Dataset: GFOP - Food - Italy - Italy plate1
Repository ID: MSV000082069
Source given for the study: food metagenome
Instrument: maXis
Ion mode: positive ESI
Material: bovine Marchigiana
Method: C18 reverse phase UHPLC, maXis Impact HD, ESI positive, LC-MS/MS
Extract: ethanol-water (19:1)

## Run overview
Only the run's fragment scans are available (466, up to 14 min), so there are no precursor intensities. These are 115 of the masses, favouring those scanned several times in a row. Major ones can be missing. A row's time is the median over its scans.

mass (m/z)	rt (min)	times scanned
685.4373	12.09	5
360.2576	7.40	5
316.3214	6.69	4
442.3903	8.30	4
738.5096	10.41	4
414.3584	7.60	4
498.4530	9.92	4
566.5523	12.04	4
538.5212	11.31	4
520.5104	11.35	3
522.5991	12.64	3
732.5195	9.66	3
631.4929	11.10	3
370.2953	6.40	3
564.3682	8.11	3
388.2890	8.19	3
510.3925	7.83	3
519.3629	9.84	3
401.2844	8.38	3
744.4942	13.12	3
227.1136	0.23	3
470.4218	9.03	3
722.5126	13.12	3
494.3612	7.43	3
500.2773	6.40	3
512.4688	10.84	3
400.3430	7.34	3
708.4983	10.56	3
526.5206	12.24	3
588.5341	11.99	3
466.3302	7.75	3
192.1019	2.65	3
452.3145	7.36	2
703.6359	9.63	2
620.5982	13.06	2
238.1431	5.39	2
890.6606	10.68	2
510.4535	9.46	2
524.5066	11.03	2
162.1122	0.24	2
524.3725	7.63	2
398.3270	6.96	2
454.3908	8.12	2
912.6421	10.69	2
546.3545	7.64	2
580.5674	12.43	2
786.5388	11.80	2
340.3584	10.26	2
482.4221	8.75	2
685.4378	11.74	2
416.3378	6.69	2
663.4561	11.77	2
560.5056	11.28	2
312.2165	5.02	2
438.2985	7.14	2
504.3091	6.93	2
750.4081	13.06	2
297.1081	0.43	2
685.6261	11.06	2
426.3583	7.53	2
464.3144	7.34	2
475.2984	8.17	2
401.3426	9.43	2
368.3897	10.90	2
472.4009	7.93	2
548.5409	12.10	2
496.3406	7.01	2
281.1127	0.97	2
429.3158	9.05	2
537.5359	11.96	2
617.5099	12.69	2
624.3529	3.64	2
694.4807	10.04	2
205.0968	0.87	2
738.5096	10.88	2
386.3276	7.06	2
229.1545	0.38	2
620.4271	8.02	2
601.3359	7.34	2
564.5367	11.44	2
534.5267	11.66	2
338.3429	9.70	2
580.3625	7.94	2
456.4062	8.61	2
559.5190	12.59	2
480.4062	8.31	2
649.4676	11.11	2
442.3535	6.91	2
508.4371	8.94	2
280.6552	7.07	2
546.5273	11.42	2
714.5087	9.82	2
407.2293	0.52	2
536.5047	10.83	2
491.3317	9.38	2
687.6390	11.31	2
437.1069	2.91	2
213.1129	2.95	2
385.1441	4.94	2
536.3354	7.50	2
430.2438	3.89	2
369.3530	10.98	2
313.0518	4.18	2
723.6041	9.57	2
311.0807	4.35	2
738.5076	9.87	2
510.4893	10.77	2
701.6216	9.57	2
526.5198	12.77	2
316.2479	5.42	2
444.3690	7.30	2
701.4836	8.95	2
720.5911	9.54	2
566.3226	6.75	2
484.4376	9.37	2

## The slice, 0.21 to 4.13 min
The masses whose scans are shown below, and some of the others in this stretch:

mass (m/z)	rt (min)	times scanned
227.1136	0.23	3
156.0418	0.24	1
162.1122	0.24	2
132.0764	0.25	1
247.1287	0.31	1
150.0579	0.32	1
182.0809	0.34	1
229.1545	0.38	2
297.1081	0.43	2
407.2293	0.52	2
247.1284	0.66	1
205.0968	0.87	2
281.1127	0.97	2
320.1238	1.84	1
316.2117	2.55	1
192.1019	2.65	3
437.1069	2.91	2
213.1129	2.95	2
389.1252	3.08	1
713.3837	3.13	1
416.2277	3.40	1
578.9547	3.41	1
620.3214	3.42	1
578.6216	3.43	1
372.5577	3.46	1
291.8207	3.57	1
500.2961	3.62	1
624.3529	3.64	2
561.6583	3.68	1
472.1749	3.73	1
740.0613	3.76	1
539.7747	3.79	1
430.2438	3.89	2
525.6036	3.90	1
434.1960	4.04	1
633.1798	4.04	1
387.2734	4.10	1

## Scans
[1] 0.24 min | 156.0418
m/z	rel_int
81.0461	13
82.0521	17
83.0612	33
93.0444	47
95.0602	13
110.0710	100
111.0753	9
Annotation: Small ions: 93.0444 C5H5N2+.

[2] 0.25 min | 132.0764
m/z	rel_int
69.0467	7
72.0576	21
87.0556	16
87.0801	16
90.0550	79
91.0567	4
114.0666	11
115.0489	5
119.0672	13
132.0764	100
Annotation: C4H9N3O2, seen as [M+H]+. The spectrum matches Creatine, CN(CC(=O)O)C(=N)N (MSI level 2). Belongs to Organic acids and derivatives > Carboxylic acids and derivatives.
Peaks:
87.0556 C3H7N2O+ (CH3NO lost)
90.0550 C3H8NO2+ (CH2N2 lost)
114.0666 C4H8N3O+ (H2O lost)
132.0764 precursor

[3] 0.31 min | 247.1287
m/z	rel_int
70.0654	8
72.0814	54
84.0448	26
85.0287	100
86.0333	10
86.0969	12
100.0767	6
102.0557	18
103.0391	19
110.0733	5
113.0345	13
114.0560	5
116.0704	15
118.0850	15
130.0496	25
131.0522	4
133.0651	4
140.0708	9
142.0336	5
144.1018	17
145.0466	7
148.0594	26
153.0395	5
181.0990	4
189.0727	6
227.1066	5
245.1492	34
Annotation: C10H19N2O5+; most likely C10H18N2O5 as [M+H]+. No structure assigned. Class: Carboxylic acids and derivatives.
Peaks:
70.0654 C4H8N+
72.0814 C4H10N+
84.0448 C4H6NO+
85.0287 C4H5O2+
86.0969 C5H12N+
100.0767 C5H10NO+
102.0557 C4H8NO2+
103.0391 C4H7O3+
113.0345 C4H5N2O2+
114.0560 C5H8NO2+
116.0704 C5H10NO2+
130.0496 C5H8NO3+
133.0651 C9H9O+
140.0708 C7H10NO2+
144.1018 C7H14NO2+
148.0594 C5H10NO4+ (C5H9NO lost)

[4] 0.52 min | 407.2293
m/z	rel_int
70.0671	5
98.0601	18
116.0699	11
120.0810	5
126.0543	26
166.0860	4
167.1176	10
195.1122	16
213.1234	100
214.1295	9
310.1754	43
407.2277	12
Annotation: C20H31N4O5+; most likely C20H30N4O5 as [M+H]+. No structure assigned.
Peaks:
98.0601 C5H8NO+
116.0699 C5H10NO2+
120.0810 C8H10N+
126.0543 C6H8NO2+
166.0860 C9H12NO2+
167.1176 C9H15N2O+
195.1122 C10H15N2O2+
213.1234 C10H17N2O3+
310.1754 C15H24N3O4+ (C5H7NO lost)
407.2277 precursor
Chance of each structure for C20H30N4O5 [M+H]+:
O=C(O)C1CCCN1C(=O)C1CCCN1C(=O)C1CCCN1C(=O)C1CCCN1 (in silico), p=0.22
O=C(OC(=O)C1CCCN1C(=O)C1CCCN1)C1CCCN1C(=O)C1CCCN1, p=0.04
none of these, p=0.74

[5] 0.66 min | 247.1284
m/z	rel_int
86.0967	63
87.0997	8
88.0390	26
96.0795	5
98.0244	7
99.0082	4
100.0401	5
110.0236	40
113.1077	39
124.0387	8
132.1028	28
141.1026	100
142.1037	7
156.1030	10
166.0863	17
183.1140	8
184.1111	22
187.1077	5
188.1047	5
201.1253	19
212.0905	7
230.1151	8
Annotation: [M+H]+ of C10H18N2O5. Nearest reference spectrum aspartylleucine, CC(C)CC(NC(=O)C(N)CC(=O)O)C(=O)O; the fit is partial, so an isomer is as likely. Class: Organic acids and derivatives > Carboxylic acids and derivatives.
Peaks:
86.0967 C5H12N+
88.0390 C3H6NO2+
98.0244 C4H4NO2+
110.0236 C5H4NO2+
113.1077 C6H13N2+
124.0387 C6H6NO2+
132.1028 C6H14NO2+
141.1026 C7H13N2O+
156.1030 C8H14NO2+ (C2H5NO3 lost)
166.0863 C9H12NO2+
183.1140 C9H15N2O2+ (CH2O2 + H2O lost)
187.1077 C8H15N2O3+ (C2H4O2 lost)
212.0905 C10H14NO4+ (H2O + NH3 lost)

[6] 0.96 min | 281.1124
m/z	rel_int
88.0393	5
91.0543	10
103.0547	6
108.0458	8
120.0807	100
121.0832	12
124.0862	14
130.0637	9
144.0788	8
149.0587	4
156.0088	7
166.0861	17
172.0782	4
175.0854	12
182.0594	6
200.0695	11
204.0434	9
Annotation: Tentative: Asp-Phe (C13H16N2O5, [M+H]+), NC(CC(=O)O)C(=O)NC(Cc1ccccc1)C(=O)O, or a close isomer. Class: Organic acids and derivatives / Carboxylic acids and derivatives.
Peaks:
88.0393 C3H6NO2+
91.0543 C7H7+
103.0547 C8H7+
120.0807 C8H10N+
149.0587 C9H9O2+
166.0861 C9H12NO2+
175.0854 C10H11N2O+
182.0594 C12H8NO+
200.0695 C12H10NO2+

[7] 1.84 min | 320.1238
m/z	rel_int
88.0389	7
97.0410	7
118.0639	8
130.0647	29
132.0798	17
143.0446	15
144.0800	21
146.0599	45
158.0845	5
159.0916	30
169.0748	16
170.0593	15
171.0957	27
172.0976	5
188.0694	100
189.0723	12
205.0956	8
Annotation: Tentatively aspartyltryptophan, NC(CC(=O)O)C(=O)NC(Cc1c[nH]c2ccccc12)C(=O)O or a related isomer (C15H17N3O5, [M+H]+). Class: Carboxylic acids and derivatives.
Peaks:
88.0389 C3H6NO2+
130.0647 C9H8N+
132.0798 C9H10N+
143.0446 C5H7N2O3+
144.0800 C10H10N+
146.0599 C9H8NO+
159.0916 C10H11N2+
170.0593 C11H8NO+
188.0694 C11H10NO2+

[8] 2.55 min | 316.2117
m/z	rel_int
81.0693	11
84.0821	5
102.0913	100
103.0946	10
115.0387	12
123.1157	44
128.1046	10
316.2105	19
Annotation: C16H30NO5+; most likely C16H29NO5 as [M+H]+. No structure assigned. Class: Fatty Acyls.
Peaks:
81.0693 C6H9+
102.0913 C5H12NO+
115.0387 C5H7O3+
316.2105 precursor
Chance of each structure for C16H29NO5 [M+H]+:
COC(=O)CCC(=O)OCCN1C(C)(C)CC(O)CC1(C)C, p=0.11
CC1(C)CC(OC(=O)CCCC(=O)O)CC(C)(C)N1CCO (in silico), p=0.03
COC(=O)CCC(=O)OC1CC(C)(C)N(CCO)C(C)(C)C1 (in silico), p=0.03
none of these, p=0.83

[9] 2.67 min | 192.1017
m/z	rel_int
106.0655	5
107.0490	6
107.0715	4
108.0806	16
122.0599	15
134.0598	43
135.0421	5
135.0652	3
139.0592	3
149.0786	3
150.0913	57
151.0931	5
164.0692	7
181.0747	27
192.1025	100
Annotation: Composition C11H14NO2+; not identified further. Class: Pyridines and derivatives.
Peaks:
106.0655 C7H8N+ (C4H6O2 lost)
107.0490 C7H7O+ (C4H7NO lost)
108.0806 C7H10N+ (C4H4O2 lost)
122.0599 C7H8NO+ (C4H6O lost)
134.0598 C8H8NO+ (C3H6O lost)
150.0913 C9H12NO+ (C2H2O lost)
192.1025 precursor

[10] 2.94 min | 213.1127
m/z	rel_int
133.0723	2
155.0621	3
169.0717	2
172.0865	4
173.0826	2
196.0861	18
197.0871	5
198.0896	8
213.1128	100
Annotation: C12H13N4+; most likely C12H12N4 as [M+H]+. No structure assigned.
Peaks:
172.0865 C10H10N3+ (C2H3N lost)
173.0826 C9H9N4+ (C3H4 lost)
196.0861 C12H10N3+ (NH3 lost)
198.0896 C11H10N4+•
213.1128 precursor
Chance of each structure for C12H12N4 [M+H]+:
Cc1cc2ncccc2c2nc(N)n(C)c12, p=0.46
none of these, p=0.54

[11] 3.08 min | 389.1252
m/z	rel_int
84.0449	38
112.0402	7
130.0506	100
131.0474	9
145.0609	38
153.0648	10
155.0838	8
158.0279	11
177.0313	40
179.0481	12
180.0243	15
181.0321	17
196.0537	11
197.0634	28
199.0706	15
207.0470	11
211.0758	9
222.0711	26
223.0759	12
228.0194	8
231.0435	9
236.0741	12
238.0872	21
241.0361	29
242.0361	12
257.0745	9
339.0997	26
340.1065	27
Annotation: Small ions: 130.0506 C5H8NO3+, 112.0402 C5H6NO2+, 84.0449 C4H6NO+. Often a marker: 84.0449 (glutamate or glutamine fragment); isomers are possible.

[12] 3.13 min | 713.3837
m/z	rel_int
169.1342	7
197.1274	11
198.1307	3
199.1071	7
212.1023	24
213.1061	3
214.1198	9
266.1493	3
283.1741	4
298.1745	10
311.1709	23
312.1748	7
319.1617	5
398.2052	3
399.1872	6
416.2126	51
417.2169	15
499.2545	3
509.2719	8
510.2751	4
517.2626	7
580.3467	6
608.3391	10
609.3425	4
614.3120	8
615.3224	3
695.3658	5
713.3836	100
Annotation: C31H53N8O11+; most likely C31H52N8O11 as [M+H]+. No structure assigned. Class: Peptidomimetics.
Peaks:
169.1342 C9H17N2O+
199.1071 C9H15N2O3+
212.1023 C9H14N3O3+
266.1493 C13H20N3O3+
510.2751 C20H40N5O10+
608.3391 C28H46N7O8+
614.3120 C26H44N7O10+ (C5H9NO lost)
713.3836 precursor
Chance of each structure for C31H52N8O11 [M+H]+:
CC(C)C(N)C(=O)N1CCCC1C(=O)NC(C(=O)N1CCCC1C(=O)NC(CC(N)=O)C(=O)NC(C(=O)NC(CO)C(=O)O)C(C)C)C(C)O (in silico), p=0.15
none of these, p=0.85

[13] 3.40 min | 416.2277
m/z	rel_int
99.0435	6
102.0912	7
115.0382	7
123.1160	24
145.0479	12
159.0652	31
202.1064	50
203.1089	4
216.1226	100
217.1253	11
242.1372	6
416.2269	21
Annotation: C20H34NO8+; most likely C20H33NO8 as [M+H]+. No structure assigned.
Peaks:
99.0435 C5H7O2+
102.0912 C5H12NO+
115.0382 C5H7O3+
123.1160 C9H15+
159.0652 C7H11O4+
202.1064 C9H16NO4+
216.1226 C10H18NO4+
242.1372 C12H20NO4+
416.2269 precursor
Chance of each structure for C20H33NO8 [M+H]+:
COC(=O)CCC(=O)OCCN1C(C)(C)CC(OC(=O)CCC(=O)O)CC1(C)C (in silico), p=0.17
none of these, p=0.83

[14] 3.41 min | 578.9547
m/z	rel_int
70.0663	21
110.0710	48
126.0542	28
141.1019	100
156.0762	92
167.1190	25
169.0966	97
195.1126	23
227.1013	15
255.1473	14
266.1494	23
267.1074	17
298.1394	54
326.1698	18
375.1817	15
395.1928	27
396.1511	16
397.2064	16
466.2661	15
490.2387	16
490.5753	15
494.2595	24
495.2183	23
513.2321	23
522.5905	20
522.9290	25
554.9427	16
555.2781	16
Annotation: Small ions: 167.1190 C9H15N2O+, 156.0762 C6H10N3O2+, 70.0663 C4H8N+. Often a marker: 70.0663 (proline immonium); isomers are possible.

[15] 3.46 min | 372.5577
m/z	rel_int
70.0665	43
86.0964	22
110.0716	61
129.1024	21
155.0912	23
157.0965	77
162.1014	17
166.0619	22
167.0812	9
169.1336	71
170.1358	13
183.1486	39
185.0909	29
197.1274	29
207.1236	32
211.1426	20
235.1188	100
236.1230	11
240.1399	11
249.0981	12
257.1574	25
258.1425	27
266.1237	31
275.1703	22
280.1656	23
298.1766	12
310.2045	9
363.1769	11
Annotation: Small ions: 86.0964 C5H12N+. Often a marker: 86.0964 (leucine or isoleucine immonium); isomers are possible.

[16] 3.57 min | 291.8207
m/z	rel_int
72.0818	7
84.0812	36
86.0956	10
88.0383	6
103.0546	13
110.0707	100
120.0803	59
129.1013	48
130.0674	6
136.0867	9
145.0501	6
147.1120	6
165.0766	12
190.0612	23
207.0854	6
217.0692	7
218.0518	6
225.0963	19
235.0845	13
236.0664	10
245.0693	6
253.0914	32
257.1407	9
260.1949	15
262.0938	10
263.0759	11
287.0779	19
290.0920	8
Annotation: Small ions: 88.0383 C3H6NO2+, 86.0956 C5H12N+, 84.0812 C5H10N+, 72.0818 C4H10N+. Often a marker: 84.0812 (lysine or pipecolate immonium); isomers are possible.

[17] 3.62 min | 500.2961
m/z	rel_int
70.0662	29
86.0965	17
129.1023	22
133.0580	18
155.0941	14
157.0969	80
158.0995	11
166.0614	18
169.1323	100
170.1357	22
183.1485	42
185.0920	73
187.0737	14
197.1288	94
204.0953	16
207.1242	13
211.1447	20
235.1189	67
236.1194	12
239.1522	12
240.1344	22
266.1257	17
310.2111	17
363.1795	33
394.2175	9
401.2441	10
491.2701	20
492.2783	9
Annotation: Small ions: 86.0965 C5H12N+, 70.0662 C4H8N+. Often a marker: 86.0965 (leucine or isoleucine immonium), 70.0662 (proline immonium); isomers are possible.

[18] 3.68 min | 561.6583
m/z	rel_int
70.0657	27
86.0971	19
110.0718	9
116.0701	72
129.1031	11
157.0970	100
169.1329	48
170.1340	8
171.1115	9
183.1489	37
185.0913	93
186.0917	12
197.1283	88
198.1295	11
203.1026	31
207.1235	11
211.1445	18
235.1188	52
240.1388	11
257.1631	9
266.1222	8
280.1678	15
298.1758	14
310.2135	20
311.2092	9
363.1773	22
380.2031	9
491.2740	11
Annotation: Small ions: 129.1031 C6H13N2O+, 116.0701 C5H10NO2+, 86.0971 C5H12N+, 70.0657 C4H8N+. Often a marker: 86.0971 (leucine or isoleucine immonium), 70.0657 (proline immonium); isomers are possible.

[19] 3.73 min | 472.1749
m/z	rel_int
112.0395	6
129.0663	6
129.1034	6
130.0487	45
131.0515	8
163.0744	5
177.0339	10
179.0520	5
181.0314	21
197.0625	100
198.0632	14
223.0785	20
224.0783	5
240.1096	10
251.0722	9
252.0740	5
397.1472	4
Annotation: C20H30N3O8S+; most likely C20H29N3O8S as [M+H]+. No structure assigned. Class: Carboxylic acids and derivatives.
Peaks:
112.0395 C5H6NO2+
129.0663 C5H9N2O2+
129.1034 C6H13N2O+
130.0487 C5H8NO3+
179.0520 C10H11OS+
181.0314 C9H9O2S+
197.0625 C10H13O2S+
223.0785 C12H15O2S+
240.1096 C8H18NO7+
Chance of each structure for C20H29N3O8S [M+H]+:
CC(C)(C)c1cc(O)c(SCC(NC(=O)CCC(N)C(=O)O)C(=O)NCC(=O)O)cc1O, p=0.11
none of these, p=0.89

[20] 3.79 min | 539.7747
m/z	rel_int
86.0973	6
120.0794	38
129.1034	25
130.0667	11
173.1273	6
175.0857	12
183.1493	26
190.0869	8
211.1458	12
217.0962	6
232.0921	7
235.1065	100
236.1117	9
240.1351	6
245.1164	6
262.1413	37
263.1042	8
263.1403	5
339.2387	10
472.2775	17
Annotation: Small ions: 129.1034 C6H13N2O+, 86.0973 C5H12N+.

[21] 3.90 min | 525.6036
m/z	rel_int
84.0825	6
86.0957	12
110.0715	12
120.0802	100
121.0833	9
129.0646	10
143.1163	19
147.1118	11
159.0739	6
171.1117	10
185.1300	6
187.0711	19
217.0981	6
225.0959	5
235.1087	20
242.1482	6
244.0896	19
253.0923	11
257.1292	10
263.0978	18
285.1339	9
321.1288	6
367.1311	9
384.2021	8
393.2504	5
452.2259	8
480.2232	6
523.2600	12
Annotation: Small ions: 147.1118 C6H15N2O2+, 86.0957 C5H12N+.

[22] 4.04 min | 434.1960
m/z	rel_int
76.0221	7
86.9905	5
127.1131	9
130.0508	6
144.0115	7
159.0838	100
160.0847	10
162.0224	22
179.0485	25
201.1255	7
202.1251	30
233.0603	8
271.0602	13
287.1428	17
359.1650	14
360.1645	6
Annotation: C18H32N3O7S+; most likely C18H31N3O7S as [M+H]+. No structure assigned. Class: Carboxylic acids and derivatives.
Peaks:
76.0221 C2H6NS+
86.9905 C3H3OS+
130.0508 C5H8NO3+
144.0115 C5H6NO2S+
159.0838 C8H15OS+
162.0224 C5H8NO3S+
202.1251 C10H20NOS+
271.0602 C7H15N2O7S+
287.1428 C13H23N2O3S+
359.1650 C16H27N2O5S+ (C2H5NO2 lost)
Chance of each structure for C18H31N3O7S [M+H]+:
CCCCCC(=O)CCSCC(NC(=O)CCC(N)C(=O)O)C(=O)NCC(=O)O (in silico), p=0.21
none of these, p=0.79

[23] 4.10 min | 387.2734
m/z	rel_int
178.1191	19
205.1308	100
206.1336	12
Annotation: Composition C20H36N4NaO2+; not identified further.
Peaks:
205.1308 C10H18N2NaO+

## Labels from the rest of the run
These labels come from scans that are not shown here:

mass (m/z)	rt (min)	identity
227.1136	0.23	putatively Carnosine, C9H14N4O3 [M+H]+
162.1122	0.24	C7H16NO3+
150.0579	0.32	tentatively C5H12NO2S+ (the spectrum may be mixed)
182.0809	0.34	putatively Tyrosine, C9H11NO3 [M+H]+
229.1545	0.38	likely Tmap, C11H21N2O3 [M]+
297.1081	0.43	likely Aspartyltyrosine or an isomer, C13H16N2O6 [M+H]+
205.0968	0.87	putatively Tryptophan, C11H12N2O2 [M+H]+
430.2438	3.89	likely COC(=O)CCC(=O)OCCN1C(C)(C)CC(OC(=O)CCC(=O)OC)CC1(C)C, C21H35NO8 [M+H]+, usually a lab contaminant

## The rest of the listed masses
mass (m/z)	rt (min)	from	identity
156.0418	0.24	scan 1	unknown
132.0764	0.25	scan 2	putatively Creatine, C4H9N3O2 [M+H]+
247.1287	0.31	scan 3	probably C10H18N2O5 [M+H]+
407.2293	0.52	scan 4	probably C20H30N4O5 [M+H]+
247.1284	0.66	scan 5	tentatively aspartylleucine or an isomer, C10H18N2O5 [M+H]+
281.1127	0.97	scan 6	tentatively Asp-Phe or an isomer, C13H16N2O5 [M+H]+
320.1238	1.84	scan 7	tentatively aspartyltryptophan or an isomer, C15H17N3O5 [M+H]+
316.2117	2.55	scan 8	probably C16H29NO5 [M+H]+
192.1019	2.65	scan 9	C11H14NO2+
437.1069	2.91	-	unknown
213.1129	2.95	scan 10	probably C12H12N4 [M+H]+
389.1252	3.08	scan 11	unknown
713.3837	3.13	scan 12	probably C31H52N8O11 [M+H]+
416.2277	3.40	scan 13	probably C20H33NO8 [M+H]+
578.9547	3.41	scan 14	unknown
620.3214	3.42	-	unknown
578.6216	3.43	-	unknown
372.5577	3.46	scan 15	unknown
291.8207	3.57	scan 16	unknown
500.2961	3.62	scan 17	unknown
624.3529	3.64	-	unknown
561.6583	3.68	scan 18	unknown
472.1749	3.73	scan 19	probably C20H29N3O8S [M+H]+
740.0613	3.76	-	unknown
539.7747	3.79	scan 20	unknown
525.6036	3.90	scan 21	unknown
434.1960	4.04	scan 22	probably C18H31N3O7S [M+H]+
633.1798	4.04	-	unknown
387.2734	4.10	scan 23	C20H36N4NaO2+